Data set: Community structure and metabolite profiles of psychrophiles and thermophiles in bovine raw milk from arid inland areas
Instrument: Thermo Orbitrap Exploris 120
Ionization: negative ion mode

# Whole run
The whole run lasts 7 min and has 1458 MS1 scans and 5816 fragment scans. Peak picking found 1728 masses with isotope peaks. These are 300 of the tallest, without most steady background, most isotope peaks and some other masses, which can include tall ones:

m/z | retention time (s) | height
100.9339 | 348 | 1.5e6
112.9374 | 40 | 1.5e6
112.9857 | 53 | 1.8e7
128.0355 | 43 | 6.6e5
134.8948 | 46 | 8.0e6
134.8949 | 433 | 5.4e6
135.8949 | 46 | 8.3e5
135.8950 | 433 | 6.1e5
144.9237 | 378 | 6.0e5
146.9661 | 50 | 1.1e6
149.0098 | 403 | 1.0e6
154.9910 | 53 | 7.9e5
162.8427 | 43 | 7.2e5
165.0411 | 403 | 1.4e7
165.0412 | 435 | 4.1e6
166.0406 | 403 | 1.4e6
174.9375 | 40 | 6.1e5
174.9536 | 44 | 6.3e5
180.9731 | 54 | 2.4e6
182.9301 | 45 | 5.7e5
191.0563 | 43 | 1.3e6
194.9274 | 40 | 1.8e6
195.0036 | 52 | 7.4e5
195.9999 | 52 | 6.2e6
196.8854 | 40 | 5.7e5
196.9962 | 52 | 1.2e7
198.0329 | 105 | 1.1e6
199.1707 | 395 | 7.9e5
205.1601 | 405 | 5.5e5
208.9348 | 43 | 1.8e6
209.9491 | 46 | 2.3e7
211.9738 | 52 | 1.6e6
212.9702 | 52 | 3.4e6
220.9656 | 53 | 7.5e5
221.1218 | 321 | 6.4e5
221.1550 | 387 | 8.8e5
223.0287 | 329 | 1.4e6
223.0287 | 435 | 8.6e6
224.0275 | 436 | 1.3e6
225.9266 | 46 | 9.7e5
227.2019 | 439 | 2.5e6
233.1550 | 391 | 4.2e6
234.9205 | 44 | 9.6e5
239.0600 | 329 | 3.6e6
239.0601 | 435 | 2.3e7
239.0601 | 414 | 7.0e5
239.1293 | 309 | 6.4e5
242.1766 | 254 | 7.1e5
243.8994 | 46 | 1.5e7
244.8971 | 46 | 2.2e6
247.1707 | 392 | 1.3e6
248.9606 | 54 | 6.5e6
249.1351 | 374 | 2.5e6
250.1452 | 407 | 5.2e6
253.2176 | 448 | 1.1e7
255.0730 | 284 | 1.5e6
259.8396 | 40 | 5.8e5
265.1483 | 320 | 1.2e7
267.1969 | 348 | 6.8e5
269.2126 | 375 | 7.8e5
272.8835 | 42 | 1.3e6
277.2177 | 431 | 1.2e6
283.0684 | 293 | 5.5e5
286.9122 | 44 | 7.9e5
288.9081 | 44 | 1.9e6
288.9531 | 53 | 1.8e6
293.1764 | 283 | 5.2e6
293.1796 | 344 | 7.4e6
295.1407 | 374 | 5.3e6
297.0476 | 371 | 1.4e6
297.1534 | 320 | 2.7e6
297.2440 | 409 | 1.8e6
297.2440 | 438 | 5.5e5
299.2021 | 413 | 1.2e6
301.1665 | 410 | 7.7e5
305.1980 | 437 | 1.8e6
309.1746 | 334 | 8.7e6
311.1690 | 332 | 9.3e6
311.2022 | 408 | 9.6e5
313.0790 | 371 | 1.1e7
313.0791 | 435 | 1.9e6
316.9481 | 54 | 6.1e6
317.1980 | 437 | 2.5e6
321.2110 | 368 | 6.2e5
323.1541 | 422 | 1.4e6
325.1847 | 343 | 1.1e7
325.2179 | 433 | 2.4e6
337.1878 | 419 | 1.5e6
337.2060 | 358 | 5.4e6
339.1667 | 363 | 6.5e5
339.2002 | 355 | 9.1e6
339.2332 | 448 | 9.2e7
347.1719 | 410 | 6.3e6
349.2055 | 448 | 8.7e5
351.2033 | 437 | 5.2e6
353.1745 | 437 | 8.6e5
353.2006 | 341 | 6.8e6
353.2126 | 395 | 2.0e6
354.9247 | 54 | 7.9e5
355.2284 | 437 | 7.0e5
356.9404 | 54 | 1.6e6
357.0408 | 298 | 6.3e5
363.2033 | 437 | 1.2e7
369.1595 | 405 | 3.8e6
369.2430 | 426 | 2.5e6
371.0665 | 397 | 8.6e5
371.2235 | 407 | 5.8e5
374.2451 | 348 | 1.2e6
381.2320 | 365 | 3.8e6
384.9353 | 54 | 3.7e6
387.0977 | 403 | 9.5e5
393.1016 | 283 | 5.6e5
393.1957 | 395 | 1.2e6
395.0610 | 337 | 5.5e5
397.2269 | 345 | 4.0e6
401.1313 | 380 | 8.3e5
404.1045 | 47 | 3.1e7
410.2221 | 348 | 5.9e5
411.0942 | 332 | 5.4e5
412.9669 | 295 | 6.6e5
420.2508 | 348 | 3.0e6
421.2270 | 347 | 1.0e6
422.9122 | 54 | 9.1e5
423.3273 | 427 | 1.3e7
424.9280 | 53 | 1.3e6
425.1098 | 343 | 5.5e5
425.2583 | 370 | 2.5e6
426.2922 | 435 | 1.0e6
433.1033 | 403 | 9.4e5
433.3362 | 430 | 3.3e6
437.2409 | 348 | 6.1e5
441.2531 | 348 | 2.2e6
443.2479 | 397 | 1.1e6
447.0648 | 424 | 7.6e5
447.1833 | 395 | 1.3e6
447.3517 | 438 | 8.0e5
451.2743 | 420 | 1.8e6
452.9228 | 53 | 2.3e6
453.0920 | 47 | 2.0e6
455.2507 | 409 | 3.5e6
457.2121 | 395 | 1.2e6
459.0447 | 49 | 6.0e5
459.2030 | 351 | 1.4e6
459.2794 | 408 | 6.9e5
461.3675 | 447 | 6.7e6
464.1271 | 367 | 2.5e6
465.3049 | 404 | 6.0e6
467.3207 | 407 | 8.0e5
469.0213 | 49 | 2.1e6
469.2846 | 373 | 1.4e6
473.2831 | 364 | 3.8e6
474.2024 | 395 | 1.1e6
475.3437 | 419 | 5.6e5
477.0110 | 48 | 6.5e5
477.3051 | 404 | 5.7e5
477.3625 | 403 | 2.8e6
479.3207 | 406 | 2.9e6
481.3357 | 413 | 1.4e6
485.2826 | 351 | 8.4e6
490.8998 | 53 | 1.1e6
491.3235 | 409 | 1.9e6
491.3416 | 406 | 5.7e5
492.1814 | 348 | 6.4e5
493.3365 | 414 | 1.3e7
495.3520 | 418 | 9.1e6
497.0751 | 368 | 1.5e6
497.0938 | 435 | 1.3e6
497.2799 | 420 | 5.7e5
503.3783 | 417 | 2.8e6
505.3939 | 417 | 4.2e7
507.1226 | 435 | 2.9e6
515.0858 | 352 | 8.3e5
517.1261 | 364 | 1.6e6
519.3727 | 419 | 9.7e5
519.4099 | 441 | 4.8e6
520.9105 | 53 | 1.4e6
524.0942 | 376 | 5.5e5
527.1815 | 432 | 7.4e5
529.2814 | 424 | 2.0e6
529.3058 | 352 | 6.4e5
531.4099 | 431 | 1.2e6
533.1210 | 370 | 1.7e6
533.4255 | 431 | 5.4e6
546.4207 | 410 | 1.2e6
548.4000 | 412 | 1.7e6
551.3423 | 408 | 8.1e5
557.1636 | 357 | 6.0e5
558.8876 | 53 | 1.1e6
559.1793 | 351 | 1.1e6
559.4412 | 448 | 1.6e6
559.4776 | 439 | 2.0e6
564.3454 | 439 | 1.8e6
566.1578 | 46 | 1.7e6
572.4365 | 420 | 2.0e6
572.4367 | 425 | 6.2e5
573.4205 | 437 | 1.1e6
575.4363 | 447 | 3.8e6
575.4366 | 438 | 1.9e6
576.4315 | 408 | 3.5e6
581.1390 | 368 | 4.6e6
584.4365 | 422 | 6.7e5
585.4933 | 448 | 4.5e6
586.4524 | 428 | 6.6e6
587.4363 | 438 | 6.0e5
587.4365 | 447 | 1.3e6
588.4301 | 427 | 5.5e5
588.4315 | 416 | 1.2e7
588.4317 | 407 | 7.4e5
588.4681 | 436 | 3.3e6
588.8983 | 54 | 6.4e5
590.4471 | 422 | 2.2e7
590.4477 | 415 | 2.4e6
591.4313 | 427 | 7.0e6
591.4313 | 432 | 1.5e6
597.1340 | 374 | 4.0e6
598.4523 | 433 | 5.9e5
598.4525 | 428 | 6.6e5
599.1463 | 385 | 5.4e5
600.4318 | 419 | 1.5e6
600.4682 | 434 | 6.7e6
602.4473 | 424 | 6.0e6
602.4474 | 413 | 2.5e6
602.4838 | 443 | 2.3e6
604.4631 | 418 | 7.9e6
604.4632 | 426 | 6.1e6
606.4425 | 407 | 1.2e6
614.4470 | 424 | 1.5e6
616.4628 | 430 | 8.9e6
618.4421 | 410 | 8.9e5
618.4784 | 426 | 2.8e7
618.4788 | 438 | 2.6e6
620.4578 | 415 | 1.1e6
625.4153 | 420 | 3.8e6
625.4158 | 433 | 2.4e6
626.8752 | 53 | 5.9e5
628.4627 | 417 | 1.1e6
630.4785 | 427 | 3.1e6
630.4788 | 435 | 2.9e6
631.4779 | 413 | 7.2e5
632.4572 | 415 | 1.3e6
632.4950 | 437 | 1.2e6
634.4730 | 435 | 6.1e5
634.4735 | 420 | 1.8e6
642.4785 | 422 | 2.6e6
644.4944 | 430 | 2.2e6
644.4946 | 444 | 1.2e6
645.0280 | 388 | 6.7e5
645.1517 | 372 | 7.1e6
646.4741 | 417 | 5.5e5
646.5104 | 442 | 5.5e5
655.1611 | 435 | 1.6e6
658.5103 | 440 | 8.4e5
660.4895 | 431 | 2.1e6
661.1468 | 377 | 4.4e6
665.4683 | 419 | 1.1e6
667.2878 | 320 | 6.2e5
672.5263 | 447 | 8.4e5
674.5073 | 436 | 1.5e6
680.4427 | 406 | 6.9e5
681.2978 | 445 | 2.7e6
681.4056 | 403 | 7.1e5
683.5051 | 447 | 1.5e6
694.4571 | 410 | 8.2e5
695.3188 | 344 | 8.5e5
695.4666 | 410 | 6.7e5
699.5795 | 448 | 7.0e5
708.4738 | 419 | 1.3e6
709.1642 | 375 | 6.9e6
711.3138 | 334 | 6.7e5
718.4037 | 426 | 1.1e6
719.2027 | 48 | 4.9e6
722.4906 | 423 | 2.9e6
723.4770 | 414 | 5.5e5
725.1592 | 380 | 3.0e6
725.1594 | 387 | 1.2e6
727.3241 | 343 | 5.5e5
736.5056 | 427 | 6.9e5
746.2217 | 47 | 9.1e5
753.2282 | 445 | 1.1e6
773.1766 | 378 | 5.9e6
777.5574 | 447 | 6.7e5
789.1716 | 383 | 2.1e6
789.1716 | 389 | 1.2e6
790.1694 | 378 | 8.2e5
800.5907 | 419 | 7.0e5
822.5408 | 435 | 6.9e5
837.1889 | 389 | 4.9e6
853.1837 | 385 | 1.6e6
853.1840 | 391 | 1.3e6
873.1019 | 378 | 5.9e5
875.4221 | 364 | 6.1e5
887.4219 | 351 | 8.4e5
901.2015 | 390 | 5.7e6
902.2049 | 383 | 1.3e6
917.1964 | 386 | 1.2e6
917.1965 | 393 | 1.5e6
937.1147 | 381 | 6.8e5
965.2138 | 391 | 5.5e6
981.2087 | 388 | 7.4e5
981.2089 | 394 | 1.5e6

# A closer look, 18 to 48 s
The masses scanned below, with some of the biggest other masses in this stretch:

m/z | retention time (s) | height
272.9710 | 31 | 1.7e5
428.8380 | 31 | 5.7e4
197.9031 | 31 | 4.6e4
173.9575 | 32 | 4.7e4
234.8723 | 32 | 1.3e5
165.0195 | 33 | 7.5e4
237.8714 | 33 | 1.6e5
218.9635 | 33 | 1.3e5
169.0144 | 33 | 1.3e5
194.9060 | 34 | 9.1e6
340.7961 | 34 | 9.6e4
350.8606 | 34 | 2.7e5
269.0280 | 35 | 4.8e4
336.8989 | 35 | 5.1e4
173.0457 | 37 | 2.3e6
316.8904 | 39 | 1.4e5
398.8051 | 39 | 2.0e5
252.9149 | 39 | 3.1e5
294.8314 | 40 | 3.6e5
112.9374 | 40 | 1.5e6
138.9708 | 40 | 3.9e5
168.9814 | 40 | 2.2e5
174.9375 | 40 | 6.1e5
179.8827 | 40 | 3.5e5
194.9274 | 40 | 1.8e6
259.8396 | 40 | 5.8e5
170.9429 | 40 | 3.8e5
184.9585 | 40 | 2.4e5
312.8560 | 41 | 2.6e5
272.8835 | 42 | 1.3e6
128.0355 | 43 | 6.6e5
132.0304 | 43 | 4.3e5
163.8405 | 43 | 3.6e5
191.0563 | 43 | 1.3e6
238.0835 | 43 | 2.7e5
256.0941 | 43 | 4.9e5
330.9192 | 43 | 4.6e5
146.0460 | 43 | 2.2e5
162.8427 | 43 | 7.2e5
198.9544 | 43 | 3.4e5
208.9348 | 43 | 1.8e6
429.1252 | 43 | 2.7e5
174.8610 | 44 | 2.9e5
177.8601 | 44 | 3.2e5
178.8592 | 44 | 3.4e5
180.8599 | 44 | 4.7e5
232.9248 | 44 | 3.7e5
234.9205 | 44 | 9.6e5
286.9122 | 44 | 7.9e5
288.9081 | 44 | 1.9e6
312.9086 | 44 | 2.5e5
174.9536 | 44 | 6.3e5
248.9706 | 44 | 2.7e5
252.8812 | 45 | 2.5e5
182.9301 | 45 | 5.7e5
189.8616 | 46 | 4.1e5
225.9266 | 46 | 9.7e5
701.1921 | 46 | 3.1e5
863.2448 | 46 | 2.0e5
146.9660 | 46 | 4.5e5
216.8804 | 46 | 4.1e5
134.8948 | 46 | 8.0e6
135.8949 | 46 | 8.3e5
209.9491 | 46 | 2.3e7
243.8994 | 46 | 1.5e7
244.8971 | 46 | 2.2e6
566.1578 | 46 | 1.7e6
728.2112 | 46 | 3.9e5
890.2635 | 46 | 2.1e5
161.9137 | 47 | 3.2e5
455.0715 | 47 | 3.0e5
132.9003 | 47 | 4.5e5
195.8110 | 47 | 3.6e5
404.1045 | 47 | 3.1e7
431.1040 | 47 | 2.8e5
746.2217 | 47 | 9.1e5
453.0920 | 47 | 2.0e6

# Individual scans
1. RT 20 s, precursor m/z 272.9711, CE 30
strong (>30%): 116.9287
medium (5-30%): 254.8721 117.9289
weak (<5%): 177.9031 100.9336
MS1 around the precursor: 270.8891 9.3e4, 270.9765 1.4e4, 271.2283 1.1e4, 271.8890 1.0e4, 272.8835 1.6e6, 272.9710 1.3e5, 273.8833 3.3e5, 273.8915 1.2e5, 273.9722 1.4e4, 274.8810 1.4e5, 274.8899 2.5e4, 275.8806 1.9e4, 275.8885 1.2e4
Reads as inorganic or metal-containing ion. (p = 0.80) The spectrum may be mixed.

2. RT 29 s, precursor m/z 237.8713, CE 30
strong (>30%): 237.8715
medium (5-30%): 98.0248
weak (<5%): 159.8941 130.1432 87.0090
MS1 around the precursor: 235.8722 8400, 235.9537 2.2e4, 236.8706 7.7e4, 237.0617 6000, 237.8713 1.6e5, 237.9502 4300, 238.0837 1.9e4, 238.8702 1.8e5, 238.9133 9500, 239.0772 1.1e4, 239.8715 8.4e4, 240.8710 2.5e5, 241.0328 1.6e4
Reads as inorganic or metal-containing ion. This scan alone may not settle the call. (p = 0.78)

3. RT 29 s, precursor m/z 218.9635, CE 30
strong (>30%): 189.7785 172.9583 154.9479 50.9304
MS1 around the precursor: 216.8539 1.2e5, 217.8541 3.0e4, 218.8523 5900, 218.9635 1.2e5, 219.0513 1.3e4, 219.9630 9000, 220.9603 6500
Reads as inorganic or metal-containing ion. (p = 0.65)

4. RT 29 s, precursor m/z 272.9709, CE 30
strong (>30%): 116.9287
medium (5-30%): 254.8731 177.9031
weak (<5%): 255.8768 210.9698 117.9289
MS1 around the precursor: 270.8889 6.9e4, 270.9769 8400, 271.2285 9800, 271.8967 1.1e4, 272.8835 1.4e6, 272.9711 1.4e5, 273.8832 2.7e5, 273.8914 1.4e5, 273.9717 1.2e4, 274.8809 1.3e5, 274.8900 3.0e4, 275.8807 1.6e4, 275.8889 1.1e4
Reads as inorganic or metal-containing ion. (p = 0.80) The spectrum may be mixed.

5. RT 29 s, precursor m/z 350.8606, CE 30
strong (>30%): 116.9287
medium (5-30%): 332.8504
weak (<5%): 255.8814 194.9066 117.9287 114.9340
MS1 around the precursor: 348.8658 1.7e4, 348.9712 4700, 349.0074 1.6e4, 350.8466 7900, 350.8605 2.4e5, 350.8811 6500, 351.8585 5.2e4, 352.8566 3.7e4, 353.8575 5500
Reads as inorganic or metal-containing ion. (p = 0.80)

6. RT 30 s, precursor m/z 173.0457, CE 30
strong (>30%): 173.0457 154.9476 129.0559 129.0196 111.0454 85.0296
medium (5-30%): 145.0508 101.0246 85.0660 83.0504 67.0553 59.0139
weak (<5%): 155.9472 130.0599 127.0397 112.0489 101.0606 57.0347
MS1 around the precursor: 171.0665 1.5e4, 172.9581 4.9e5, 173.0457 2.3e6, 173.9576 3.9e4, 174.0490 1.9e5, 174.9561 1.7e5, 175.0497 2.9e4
C7H9O5-; most likely C7H10O5 as [M-H]-. No structure assigned. (p = 0.99).
Peak formulas, by exact mass:
  173.0457: C7H9O5- (precursor)
  145.0508: C6H9O4- (loss of CO)
  129.0559: C6H9O3- (loss of CO2)
  129.0196: C5H5O4- (loss of C2H4O)
  111.0454: C6H7O2- (loss of CH2O3)
  101.0246: C4H5O3- (loss of C3H4O2)
  85.0660: C5H9O- (loss of C2O4)
  85.0296: C4H5O2- (loss of C3H4O3)
  83.0504: C5H7O- (loss of C2H2O4)
  67.0553: C5H7-
  59.0139: C2H3O2-
  57.0347: C3H5O-
Possible structures for C7H10O5 [M-H]- (probability):
  2-Oxoheptanedioic acid, O=C(O)CCCCC(=O)C(=O)O (30%)
  C=C(C(=O)O)C(O)CCC(=O)O (in silico) (5%)
  2-(2-oxoethyl)pentanedioic acid, O=CCC(CCC(=O)O)C(=O)O (4%)
  O=C(O)CCC1OC(=O)CC1O (in silico) (3%)
  none of these (58%)

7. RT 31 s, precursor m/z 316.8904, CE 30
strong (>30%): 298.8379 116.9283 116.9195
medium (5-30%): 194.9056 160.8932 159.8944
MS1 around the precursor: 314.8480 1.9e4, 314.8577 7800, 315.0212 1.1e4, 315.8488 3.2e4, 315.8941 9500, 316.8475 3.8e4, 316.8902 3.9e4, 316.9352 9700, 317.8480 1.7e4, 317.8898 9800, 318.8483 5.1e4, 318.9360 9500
Reads as inorganic or metal-containing ion. (p = 0.80) The spectrum may be mixed.

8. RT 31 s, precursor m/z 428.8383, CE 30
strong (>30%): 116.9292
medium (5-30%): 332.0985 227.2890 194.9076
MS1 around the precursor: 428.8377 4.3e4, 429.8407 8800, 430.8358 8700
Reads as inorganic or metal-containing ion. (p = 0.65)

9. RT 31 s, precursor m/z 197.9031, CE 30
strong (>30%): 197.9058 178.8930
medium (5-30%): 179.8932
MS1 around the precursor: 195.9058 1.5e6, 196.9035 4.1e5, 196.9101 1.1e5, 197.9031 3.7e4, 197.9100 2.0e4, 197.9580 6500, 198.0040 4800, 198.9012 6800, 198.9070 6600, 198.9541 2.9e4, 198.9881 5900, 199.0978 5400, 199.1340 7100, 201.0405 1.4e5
Reads as inorganic or metal-containing ion. This scan alone may not settle the call. (p = 0.78)

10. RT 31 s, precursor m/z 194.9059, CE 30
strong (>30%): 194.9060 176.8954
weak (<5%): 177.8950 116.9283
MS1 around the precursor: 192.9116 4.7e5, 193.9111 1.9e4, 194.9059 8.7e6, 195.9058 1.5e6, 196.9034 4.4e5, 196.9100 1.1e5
Reads as inorganic or metal-containing ion. (p = 0.80)

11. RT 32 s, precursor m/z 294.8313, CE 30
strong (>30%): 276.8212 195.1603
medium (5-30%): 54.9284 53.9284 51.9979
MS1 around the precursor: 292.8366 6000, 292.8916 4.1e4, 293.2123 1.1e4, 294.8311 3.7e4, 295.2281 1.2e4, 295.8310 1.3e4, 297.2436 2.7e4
Reads as inorganic or metal-containing ion. (p = 0.65)

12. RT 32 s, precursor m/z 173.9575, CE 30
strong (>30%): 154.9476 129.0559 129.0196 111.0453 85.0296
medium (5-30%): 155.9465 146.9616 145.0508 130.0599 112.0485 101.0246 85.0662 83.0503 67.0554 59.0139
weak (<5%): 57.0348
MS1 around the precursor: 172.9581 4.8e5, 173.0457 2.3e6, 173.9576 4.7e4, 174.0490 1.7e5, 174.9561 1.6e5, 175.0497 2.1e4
Unknown. The spectrum may be mixed.

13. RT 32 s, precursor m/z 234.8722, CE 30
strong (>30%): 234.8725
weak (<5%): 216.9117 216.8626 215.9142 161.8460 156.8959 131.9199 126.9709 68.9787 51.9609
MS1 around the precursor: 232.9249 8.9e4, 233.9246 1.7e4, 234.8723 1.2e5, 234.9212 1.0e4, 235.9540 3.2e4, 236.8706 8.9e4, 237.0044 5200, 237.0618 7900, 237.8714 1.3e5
Reads as inorganic or metal-containing ion. (p = 0.80)

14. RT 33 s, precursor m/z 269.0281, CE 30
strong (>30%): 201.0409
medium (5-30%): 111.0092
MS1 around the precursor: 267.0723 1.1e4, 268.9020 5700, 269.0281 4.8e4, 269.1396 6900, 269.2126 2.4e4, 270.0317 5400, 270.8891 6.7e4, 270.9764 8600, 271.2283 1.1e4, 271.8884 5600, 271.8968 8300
Best ion formula, uncertain: C9H10NaO8-. Another ion of the same compound would help confirm this. (p = 0.89).
Peak formulas, by exact mass:
  201.0409: C8H9O6- (loss of CHNaO2)
  111.0092: C5H3O3-

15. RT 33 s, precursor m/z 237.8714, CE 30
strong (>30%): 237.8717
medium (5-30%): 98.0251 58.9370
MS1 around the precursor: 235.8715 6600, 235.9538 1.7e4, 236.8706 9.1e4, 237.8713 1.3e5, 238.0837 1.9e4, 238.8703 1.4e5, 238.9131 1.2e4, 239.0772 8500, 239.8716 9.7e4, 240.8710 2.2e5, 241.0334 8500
Reads as inorganic or metal-containing ion. This scan alone may not settle the call. (p = 0.78)

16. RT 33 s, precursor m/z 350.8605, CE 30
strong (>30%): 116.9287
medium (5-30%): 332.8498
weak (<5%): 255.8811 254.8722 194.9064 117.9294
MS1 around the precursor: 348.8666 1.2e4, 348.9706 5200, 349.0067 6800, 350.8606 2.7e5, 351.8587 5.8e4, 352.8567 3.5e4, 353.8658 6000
Reads as inorganic or metal-containing ion. (p = 0.80)

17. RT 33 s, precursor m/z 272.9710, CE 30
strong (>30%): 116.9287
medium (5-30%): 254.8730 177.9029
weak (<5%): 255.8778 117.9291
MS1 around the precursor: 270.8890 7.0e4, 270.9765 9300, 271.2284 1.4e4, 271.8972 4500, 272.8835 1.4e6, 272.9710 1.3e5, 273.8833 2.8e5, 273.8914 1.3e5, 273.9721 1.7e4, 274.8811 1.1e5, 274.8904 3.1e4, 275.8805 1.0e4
Reads as inorganic or metal-containing ion. (p = 0.80) The spectrum may be mixed.

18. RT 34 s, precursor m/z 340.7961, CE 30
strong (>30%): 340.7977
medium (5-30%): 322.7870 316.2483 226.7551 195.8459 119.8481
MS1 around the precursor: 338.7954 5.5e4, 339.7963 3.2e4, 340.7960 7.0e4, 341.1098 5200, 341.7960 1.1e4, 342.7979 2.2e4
Reads as inorganic or metal-containing ion. (p = 0.65)

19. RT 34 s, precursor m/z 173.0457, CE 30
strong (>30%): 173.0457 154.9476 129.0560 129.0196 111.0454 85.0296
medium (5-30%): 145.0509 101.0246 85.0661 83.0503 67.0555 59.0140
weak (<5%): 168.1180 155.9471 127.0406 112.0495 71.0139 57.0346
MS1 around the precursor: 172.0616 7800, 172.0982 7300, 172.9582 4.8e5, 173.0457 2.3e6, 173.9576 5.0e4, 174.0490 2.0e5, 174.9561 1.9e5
C7H9O5-; most likely C7H10O5 as [M-H]-. No structure assigned. (p = 0.99).
Peak formulas, by exact mass:
  173.0457: C7H9O5- (precursor)
  145.0509: C6H9O4- (loss of CO)
  129.0560: C6H9O3- (loss of CO2)
  129.0196: C5H5O4- (loss of C2H4O)
  111.0454: C6H7O2- (loss of CH2O3)
  101.0246: C4H5O3- (loss of C3H4O2)
  85.0661: C5H9O- (loss of C2O4)
  85.0296: C4H5O2- (loss of C3H4O3)
  83.0503: C5H7O- (loss of C2H2O4)
  67.0555: C5H7-
  59.0140: C2H3O2-
  57.0346: C3H5O-
Possible structures for C7H10O5 [M-H]- (probability):
  2-Oxoheptanedioic acid, O=C(O)CCCCC(=O)C(=O)O (30%)
  C=C(C(=O)O)C(O)CCC(=O)O (in silico) (5%)
  2-(2-oxoethyl)pentanedioic acid, O=CCC(CCC(=O)O)C(=O)O (4%)
  O=C(O)CCC1OC(=O)CC1O (in silico) (3%)
  none of these (58%)

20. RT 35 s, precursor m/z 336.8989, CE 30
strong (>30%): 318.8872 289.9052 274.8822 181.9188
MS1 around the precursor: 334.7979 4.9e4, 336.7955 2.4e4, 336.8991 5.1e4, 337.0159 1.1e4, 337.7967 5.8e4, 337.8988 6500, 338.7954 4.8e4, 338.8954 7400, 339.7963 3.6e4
Reads as inorganic or metal-containing ion. (p = 0.65)

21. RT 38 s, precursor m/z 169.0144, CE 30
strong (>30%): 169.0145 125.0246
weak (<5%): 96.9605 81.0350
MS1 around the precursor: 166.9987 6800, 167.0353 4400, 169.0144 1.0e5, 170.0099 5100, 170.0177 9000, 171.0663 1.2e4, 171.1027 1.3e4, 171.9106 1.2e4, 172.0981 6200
Ion formula C7H5O5-; adduct and structure open. (p = 1.00).
Peak formulas, by exact mass:
  169.0145: C7H5O5- (precursor)
  125.0246: C6H5O3- (loss of CO2)

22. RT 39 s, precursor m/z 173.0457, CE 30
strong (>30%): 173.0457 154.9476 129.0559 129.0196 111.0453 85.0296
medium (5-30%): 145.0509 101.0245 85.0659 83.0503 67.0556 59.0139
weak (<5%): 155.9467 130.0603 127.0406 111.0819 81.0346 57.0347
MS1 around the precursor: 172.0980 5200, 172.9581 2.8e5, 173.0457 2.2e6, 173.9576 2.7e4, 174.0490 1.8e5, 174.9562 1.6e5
C7H9O5-; most likely C7H10O5 as [M-H]-. No structure assigned. (p = 0.99).
Peak formulas, by exact mass:
  173.0457: C7H9O5- (precursor)
  145.0509: C6H9O4- (loss of CO)
  129.0559: C6H9O3- (loss of CO2)
  129.0196: C5H5O4- (loss of C2H4O)
  111.0453: C6H7O2- (loss of CH2O3)
  101.0245: C4H5O3- (loss of C3H4O2)
  85.0659: C5H9O- (loss of C2O4)
  85.0296: C4H5O2- (loss of C3H4O3)
  83.0503: C5H7O- (loss of C2H2O4)
  67.0556: C5H7-
  59.0139: C2H3O2-
Possible structures for C7H10O5 [M-H]- (probability):
  2-Oxoheptanedioic acid, O=C(O)CCCCC(=O)C(=O)O (30%)
  C=C(C(=O)O)C(O)CCC(=O)O (in silico) (5%)
  2-(2-oxoethyl)pentanedioic acid, O=CCC(CCC(=O)O)C(=O)O (4%)
  O=C(O)CCC1OC(=O)CC1O (in silico) (3%)
  none of these (58%)

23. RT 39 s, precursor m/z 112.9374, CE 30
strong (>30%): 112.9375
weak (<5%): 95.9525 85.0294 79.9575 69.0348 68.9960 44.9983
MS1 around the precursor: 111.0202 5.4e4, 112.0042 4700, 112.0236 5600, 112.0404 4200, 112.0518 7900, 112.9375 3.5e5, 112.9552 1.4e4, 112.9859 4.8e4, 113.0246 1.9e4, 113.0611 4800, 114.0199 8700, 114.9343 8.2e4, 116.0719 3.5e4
Not annotated.

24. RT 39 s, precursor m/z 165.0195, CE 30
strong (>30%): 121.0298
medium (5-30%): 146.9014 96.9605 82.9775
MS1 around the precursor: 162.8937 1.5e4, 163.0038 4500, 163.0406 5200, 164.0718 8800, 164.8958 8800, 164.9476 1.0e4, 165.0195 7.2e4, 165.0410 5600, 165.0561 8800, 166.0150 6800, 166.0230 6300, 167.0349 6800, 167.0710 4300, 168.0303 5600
C8H5O4-; most likely C8H6O4 as [M-H]-. No structure assigned. (p = 0.99).
Peak formulas, by exact mass:
  121.0298: C7H5O2- (loss of CO2)
Possible structures for C8H6O4 [M-H]- (probability):
  Terephthalic acid, O=C(O)c1ccc(C(=O)O)cc1 (36%)
  none of these (64%)

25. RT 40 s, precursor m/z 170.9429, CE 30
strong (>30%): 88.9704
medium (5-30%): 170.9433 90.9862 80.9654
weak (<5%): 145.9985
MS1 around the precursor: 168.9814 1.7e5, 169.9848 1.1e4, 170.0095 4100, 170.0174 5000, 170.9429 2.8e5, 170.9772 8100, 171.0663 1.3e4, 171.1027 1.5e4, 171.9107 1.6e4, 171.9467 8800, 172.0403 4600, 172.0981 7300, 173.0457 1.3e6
C2H3O5S2-; most likely C2H4O5S2 as [M-H]-. No structure assigned. (p = 0.99).
Peak formulas, by exact mass:
  170.9433: C2H3O5S2- (precursor)
  90.9862: C2H3O2S- (loss of SO3)
  88.9704: C2HO2S- (loss of H2O3S)
  80.9654: HO3S- (loss of C2H2O2S)
Possible structures for C2H4O5S2 [M-H]- (probability):
  2-sulfosulfanylacetic acid, O=C(O)CSS(=O)(=O)O (14%)
  O=C(S)C(O)S(=O)(=O)O (in silico) (13%)
  2-sulfanyl-2-sulfoacetic acid, O=C(O)C(S)S(=O)(=O)O (7%)
  none of these (66%)

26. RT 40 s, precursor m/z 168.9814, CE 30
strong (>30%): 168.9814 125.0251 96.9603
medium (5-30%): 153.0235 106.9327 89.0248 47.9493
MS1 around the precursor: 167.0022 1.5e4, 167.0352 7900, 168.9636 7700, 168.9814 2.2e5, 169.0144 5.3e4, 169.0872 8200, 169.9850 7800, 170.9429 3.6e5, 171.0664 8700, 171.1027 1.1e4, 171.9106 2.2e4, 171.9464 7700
C3H5O6S-; most likely C3H6O6S as [M-H]-. No structure assigned. (p = 0.98).
Peak formulas, by exact mass:
  168.9814: C3H5O6S- (precursor)
  96.9603: HO4S- (loss of C3H4O2)
  89.0248: C3H5O3- (loss of SO3)
Possible structures for C3H6O6S [M-H]- (probability):
  2-O-sulfolactic acid, CC(OS(=O)(=O)O)C(=O)O (34%)
  Glycerone sulfate, O=C(CO)COS(=O)(=O)O (4%)
  (1-hydroxy-3-oxopropan-2-yl) hydrogen sulfate, O=CC(CO)OS(=O)(=O)O (4%)
  none of these (58%)

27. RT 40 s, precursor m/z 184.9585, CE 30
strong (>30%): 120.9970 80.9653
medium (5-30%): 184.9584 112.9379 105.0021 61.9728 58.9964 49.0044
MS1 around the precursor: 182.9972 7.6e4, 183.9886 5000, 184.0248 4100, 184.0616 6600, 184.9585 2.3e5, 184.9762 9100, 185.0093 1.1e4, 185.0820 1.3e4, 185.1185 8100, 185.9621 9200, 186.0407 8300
[M-H]- of C3H6O5S2; best candidate, uncertain: 2-sulfosulfanylpropanoic acid, CC(SS(=O)(=O)O)C(=O)O. (p = 0.56). Class: Carboxylic acids and derivatives.
Peak formulas, by exact mass:
  184.9584: C3H5O5S2- (precursor)
  120.9970: C3H5O3S- (loss of O2S)
  112.9379: HO3S2- (loss of C3H4O2)
  105.0021: C3H5O2S- (loss of SO3)
  80.9653: HO3S-
  58.9964: C2H3S-
Possible structures for C3H6O5S2 [M-H]- (probability):
  2-sulfosulfanylpropanoic acid, CC(SS(=O)(=O)O)C(=O)O (56%)
  none of these (44%)

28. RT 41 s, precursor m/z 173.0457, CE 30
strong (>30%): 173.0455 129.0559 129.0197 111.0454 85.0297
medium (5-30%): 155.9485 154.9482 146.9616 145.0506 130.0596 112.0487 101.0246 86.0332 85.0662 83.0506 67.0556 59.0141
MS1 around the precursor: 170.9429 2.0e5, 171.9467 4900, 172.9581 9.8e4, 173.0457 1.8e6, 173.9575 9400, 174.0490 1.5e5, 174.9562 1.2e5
Ion formula C7H9O5-; adduct and structure open. (p = 1.00).
Peak formulas, by exact mass:
  173.0455: C7H9O5- (precursor)
  145.0506: C6H9O4- (loss of CO)
  129.0559: C6H9O3- (loss of CO2)
  129.0197: C5H5O4- (loss of C2H4O)
  111.0454: C6H7O2- (loss of CH2O3)
  101.0246: C4H5O3- (loss of C3H4O2)
  85.0662: C5H9O- (loss of C2O4)
  85.0297: C4H5O2- (loss of C3H4O3)
  83.0506: C5H7O- (loss of C2H2O4)
  67.0556: C5H7-
  59.0141: C2H3O2-

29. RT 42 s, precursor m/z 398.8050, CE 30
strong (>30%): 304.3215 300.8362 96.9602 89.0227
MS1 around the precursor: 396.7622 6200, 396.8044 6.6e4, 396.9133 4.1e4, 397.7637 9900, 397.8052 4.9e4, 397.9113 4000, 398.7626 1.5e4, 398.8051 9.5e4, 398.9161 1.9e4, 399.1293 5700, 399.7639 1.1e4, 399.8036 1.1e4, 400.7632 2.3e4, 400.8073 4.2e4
Reads as inorganic or metal-containing ion. This scan alone may not settle the call. (p = 0.78)

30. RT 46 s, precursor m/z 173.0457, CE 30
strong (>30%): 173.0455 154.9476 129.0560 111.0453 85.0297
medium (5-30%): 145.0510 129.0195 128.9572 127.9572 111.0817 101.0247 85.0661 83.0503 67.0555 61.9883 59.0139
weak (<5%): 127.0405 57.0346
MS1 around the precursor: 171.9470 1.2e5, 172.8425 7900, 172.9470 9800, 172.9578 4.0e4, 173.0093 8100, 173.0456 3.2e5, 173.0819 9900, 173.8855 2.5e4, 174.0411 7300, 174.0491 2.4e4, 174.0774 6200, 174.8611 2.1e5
Ion formula C7H9O5-; adduct and structure open. (p = 1.00).
Peak formulas, by exact mass:
  173.0455: C7H9O5- (precursor)
  145.0510: C6H9O4- (loss of CO)
  129.0560: C6H9O3- (loss of CO2)
  129.0195: C5H5O4- (loss of C2H4O)
  111.0453: C6H7O2- (loss of CH2O3)
  101.0247: C4H5O3- (loss of C3H4O2)
  85.0661: C5H9O- (loss of C2O4)
  85.0297: C4H5O2- (loss of C3H4O3)
  83.0503: C5H7O- (loss of C2H2O4)
  67.0555: C5H7-
  59.0139: C2H3O2-
  57.0346: C3H5O-

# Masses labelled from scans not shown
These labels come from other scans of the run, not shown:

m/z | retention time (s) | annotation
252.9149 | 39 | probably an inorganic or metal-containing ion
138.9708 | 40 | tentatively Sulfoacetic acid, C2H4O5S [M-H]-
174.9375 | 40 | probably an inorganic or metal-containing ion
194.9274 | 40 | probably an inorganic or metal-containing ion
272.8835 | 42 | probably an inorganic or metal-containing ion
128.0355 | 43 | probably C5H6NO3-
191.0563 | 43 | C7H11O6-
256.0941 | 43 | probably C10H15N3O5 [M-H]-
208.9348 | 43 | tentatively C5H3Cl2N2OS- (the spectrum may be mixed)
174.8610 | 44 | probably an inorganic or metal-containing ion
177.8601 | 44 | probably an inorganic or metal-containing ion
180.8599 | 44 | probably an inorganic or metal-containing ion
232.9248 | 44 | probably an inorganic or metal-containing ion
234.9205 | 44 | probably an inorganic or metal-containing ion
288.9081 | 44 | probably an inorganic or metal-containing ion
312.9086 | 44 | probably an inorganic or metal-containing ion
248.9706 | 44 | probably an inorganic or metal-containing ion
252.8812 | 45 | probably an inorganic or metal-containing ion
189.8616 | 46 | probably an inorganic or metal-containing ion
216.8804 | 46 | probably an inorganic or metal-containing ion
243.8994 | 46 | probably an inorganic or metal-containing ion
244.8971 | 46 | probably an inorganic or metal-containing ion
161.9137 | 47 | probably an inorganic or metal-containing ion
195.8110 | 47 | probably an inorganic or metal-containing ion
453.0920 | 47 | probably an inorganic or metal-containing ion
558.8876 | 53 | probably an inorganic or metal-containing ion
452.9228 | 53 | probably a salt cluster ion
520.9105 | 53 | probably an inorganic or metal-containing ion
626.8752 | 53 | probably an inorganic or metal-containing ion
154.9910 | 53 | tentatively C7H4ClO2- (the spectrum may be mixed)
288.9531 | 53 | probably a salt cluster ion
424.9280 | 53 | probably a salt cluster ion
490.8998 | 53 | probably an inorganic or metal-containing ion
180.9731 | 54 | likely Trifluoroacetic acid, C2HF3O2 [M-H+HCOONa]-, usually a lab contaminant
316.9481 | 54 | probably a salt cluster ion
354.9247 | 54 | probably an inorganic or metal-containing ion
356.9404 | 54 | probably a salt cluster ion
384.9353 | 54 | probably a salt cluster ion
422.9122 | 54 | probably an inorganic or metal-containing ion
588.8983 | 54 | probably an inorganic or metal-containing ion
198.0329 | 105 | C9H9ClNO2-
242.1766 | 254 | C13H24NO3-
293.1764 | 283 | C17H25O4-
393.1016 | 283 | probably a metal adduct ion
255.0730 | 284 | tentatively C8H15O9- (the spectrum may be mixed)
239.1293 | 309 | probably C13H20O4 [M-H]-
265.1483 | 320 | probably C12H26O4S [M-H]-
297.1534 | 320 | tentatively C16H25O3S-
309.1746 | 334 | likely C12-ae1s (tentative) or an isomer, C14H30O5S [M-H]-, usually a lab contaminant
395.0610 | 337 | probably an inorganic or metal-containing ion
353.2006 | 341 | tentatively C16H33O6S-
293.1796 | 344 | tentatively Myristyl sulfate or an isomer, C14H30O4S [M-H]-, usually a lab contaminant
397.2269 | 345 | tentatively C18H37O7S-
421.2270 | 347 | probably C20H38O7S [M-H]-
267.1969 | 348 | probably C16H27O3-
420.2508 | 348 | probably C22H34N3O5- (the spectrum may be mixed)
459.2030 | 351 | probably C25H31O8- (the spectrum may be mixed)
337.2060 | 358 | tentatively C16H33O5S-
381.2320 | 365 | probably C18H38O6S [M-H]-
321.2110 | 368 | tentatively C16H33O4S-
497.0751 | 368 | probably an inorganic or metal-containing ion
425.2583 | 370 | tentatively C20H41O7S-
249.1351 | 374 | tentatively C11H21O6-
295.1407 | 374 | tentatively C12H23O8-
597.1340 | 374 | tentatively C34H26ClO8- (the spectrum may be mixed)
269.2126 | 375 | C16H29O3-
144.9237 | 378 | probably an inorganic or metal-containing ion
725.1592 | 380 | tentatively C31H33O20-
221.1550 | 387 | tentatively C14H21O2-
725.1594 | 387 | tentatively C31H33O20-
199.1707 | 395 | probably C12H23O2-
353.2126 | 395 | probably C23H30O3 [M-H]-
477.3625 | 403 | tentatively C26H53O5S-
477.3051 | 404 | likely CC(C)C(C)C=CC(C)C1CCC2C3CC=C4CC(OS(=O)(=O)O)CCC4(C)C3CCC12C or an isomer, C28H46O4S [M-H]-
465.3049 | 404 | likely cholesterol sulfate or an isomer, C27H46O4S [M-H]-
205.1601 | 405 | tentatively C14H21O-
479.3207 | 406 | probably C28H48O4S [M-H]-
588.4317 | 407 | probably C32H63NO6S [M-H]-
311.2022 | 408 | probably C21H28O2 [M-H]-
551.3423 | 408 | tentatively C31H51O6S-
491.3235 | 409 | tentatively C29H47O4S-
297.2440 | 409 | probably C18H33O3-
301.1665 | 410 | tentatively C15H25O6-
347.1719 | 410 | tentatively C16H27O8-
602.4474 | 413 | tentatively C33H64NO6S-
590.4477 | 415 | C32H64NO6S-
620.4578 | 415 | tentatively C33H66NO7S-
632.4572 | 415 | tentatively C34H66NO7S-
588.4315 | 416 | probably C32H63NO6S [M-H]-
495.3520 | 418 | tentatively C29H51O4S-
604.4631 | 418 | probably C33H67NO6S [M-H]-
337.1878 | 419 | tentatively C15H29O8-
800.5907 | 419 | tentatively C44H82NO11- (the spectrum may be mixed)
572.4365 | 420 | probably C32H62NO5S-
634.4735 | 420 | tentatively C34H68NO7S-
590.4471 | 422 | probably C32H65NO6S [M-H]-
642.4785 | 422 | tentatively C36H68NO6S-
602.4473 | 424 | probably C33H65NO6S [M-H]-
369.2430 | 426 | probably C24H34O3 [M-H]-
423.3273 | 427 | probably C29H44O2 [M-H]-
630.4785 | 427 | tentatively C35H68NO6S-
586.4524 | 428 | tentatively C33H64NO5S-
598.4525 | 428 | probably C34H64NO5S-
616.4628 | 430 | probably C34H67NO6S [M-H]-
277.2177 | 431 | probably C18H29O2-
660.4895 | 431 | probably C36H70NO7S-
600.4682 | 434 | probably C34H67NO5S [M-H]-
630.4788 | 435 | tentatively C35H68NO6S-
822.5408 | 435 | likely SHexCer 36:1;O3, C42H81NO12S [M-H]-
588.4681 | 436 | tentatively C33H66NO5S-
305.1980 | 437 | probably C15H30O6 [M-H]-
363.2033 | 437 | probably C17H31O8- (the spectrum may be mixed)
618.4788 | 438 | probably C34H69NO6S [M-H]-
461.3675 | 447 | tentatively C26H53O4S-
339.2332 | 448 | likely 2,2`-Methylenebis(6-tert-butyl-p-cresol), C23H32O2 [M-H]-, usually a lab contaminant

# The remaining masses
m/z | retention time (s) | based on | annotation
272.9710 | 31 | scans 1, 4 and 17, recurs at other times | probably an inorganic or metal-containing ion (perhaps background, or a peak's tail)
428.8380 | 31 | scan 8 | probably an inorganic or metal-containing ion
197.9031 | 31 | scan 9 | probably an inorganic or metal-containing ion
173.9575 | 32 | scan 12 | no label
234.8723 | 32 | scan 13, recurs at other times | probably an inorganic or metal-containing ion (perhaps background, or a peak's tail)
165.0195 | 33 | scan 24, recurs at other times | probably C8H6O4 [M-H]- (perhaps background, or a peak's tail)
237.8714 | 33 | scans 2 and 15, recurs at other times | probably an inorganic or metal-containing ion (perhaps background, or a peak's tail)
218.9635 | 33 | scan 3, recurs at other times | probably an inorganic or metal-containing ion (perhaps background, or a peak's tail)
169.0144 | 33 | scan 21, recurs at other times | C7H5O5- (perhaps background, or a peak's tail)
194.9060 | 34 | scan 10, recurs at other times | probably an inorganic or metal-containing ion (perhaps background, or a peak's tail)
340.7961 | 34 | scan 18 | probably an inorganic or metal-containing ion
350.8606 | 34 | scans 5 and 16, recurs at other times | probably an inorganic or metal-containing ion (perhaps background, or a peak's tail)
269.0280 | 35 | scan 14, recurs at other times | tentatively C9H10NaO8- (perhaps background, or a peak's tail)
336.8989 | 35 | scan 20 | probably an inorganic or metal-containing ion
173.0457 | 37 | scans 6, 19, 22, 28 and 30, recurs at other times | probably C7H10O5 [M-H]- (perhaps background, or a peak's tail)
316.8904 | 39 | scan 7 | probably an inorganic or metal-containing ion
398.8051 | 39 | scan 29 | probably an inorganic or metal-containing ion
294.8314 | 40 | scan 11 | probably an inorganic or metal-containing ion
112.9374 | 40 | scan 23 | no label
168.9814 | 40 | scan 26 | probably C3H6O6S [M-H]-
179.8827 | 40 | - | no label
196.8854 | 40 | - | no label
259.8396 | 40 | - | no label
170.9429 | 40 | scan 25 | probably C2H4O5S2 [M-H]-
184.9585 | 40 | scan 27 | tentatively 2-sulfosulfanylpropanoic acid, C3H6O5S2 [M-H]-
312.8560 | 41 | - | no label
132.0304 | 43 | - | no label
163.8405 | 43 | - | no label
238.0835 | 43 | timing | probably [M-H-H2O]- of the molecule that gives 256.0941 (C10H15N3O5)
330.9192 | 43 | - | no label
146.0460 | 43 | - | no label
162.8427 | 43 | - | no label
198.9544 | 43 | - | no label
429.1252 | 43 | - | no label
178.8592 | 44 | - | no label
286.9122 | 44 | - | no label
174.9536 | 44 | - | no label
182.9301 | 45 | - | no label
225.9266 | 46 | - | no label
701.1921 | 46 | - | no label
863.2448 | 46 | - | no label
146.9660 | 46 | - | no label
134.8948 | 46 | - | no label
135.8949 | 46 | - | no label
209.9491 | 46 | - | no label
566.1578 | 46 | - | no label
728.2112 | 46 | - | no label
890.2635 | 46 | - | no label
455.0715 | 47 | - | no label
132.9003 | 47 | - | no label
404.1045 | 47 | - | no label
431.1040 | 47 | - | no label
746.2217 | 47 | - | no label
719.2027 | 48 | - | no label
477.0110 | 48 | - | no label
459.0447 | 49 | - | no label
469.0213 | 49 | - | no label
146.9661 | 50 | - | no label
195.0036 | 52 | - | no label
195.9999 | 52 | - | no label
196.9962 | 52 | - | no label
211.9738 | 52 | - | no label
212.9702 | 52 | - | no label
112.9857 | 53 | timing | probably [M-H]- of the molecule that gives 180.9731 (likely Trifluoroacetic acid), usually a lab contaminant
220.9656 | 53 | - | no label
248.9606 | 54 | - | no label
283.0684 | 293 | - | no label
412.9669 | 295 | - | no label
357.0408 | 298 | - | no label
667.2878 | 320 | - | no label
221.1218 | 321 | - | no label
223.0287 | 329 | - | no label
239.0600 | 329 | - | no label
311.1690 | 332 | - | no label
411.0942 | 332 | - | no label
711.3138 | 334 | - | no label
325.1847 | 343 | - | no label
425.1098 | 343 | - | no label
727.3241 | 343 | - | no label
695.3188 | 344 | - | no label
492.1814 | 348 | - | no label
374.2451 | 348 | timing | probably [M-H]- of the molecule that gives 420.2508 (C21H33N3O3)
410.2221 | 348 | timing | probably [M+Cl]- of the molecule that gives 420.2508 (C21H33N3O3)
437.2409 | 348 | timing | probably [M+NO3]- of the molecule that gives 420.2508 (C21H33N3O3)
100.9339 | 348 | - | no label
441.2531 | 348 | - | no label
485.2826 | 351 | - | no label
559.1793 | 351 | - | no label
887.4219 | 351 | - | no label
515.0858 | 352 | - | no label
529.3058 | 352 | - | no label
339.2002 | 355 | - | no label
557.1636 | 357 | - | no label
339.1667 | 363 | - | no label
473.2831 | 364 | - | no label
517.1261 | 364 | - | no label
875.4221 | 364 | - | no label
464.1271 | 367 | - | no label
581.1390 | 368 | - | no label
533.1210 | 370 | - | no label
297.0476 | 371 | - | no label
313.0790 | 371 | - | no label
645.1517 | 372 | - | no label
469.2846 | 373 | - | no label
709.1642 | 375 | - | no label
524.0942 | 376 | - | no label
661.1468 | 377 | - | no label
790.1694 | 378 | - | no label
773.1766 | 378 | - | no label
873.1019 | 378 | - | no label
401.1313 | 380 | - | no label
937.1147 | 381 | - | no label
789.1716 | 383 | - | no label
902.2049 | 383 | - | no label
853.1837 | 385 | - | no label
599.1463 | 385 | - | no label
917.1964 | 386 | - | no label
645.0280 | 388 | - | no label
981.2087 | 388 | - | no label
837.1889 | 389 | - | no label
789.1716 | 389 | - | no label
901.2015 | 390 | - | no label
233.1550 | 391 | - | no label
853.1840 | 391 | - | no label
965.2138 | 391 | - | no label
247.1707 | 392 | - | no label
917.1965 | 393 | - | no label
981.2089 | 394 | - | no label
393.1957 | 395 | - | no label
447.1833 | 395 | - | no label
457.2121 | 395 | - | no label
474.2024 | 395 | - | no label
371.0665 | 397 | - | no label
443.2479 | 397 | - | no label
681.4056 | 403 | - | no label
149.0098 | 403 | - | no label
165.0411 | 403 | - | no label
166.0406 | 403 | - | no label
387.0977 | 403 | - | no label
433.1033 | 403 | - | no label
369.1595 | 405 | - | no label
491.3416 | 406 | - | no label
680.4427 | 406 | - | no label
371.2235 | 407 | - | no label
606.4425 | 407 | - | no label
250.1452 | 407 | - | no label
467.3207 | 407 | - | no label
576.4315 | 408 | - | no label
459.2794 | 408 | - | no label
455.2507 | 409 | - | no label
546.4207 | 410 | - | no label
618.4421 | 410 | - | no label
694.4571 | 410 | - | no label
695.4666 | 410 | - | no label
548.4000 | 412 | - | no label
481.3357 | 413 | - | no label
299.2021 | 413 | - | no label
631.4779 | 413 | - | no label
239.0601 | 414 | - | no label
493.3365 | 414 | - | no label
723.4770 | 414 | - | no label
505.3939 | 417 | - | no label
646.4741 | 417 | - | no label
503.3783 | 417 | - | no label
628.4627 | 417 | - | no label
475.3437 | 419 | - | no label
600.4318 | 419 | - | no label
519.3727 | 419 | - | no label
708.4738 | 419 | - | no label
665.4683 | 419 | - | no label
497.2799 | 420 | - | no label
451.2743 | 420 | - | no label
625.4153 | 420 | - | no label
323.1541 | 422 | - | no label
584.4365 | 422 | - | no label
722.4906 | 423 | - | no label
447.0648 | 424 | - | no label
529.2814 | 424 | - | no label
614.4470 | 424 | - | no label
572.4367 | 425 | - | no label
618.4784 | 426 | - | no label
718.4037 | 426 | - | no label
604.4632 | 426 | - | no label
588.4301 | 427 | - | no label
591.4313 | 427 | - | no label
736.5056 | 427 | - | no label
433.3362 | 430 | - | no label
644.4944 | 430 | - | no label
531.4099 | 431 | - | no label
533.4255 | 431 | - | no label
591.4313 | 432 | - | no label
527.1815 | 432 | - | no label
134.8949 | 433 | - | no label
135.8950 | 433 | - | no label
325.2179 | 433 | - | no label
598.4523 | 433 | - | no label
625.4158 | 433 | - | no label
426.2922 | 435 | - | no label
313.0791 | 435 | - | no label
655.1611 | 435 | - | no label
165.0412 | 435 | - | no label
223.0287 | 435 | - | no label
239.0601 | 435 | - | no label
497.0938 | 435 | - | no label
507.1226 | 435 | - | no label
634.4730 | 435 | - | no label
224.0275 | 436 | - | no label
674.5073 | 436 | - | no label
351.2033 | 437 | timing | probably [M+HCOO]- of the molecule that gives 305.1980 (C15H30O6)
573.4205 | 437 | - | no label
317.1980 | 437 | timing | probably [M-H]- of the molecule that gives 363.2033 (C16H30O6)
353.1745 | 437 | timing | probably [M+Cl]- of the molecule that gives 363.2033 (C16H30O6)
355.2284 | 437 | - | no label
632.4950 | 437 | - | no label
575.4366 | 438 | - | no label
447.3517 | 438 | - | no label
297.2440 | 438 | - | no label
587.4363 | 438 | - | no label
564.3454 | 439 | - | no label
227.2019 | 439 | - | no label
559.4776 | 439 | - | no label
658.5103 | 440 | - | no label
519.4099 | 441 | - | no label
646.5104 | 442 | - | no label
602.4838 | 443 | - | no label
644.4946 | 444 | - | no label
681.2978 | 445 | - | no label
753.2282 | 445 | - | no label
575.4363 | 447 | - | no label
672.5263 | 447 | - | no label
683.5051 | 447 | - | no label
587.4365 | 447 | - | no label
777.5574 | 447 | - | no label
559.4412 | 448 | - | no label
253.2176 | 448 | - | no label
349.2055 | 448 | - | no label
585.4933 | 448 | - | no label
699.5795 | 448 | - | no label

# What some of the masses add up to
- At 43 s, 2 masses probably come from one molecule, C10H15N3O5: 256.0941 [M-H]- and 238.0835 [M-H-H2O]-.
- At 54 s, 2 masses probably come from one molecule, likely Trifluoroacetic acid (C2HF3O2), usually a lab contaminant: 180.9731 [M-H+HCOONa]- and 112.9857 [M-H]-.
- At 348 s, 4 masses probably come from one molecule, C21H33N3O3: 420.2508 [M+HCOO]-, 374.2451 [M-H]-, 410.2221 [M+Cl]- and 437.2409 [M+NO3]-.
- At 437 s, 2 masses probably come from one molecule, C15H30O6: 305.1980 [M-H]- and 351.2033 [M+HCOO]-.
- At 437 s, 3 masses probably come from one molecule, C16H30O6: 363.2033 [M+HCOO]-, 317.1980 [M-H]- and 353.1745 [M+Cl]-.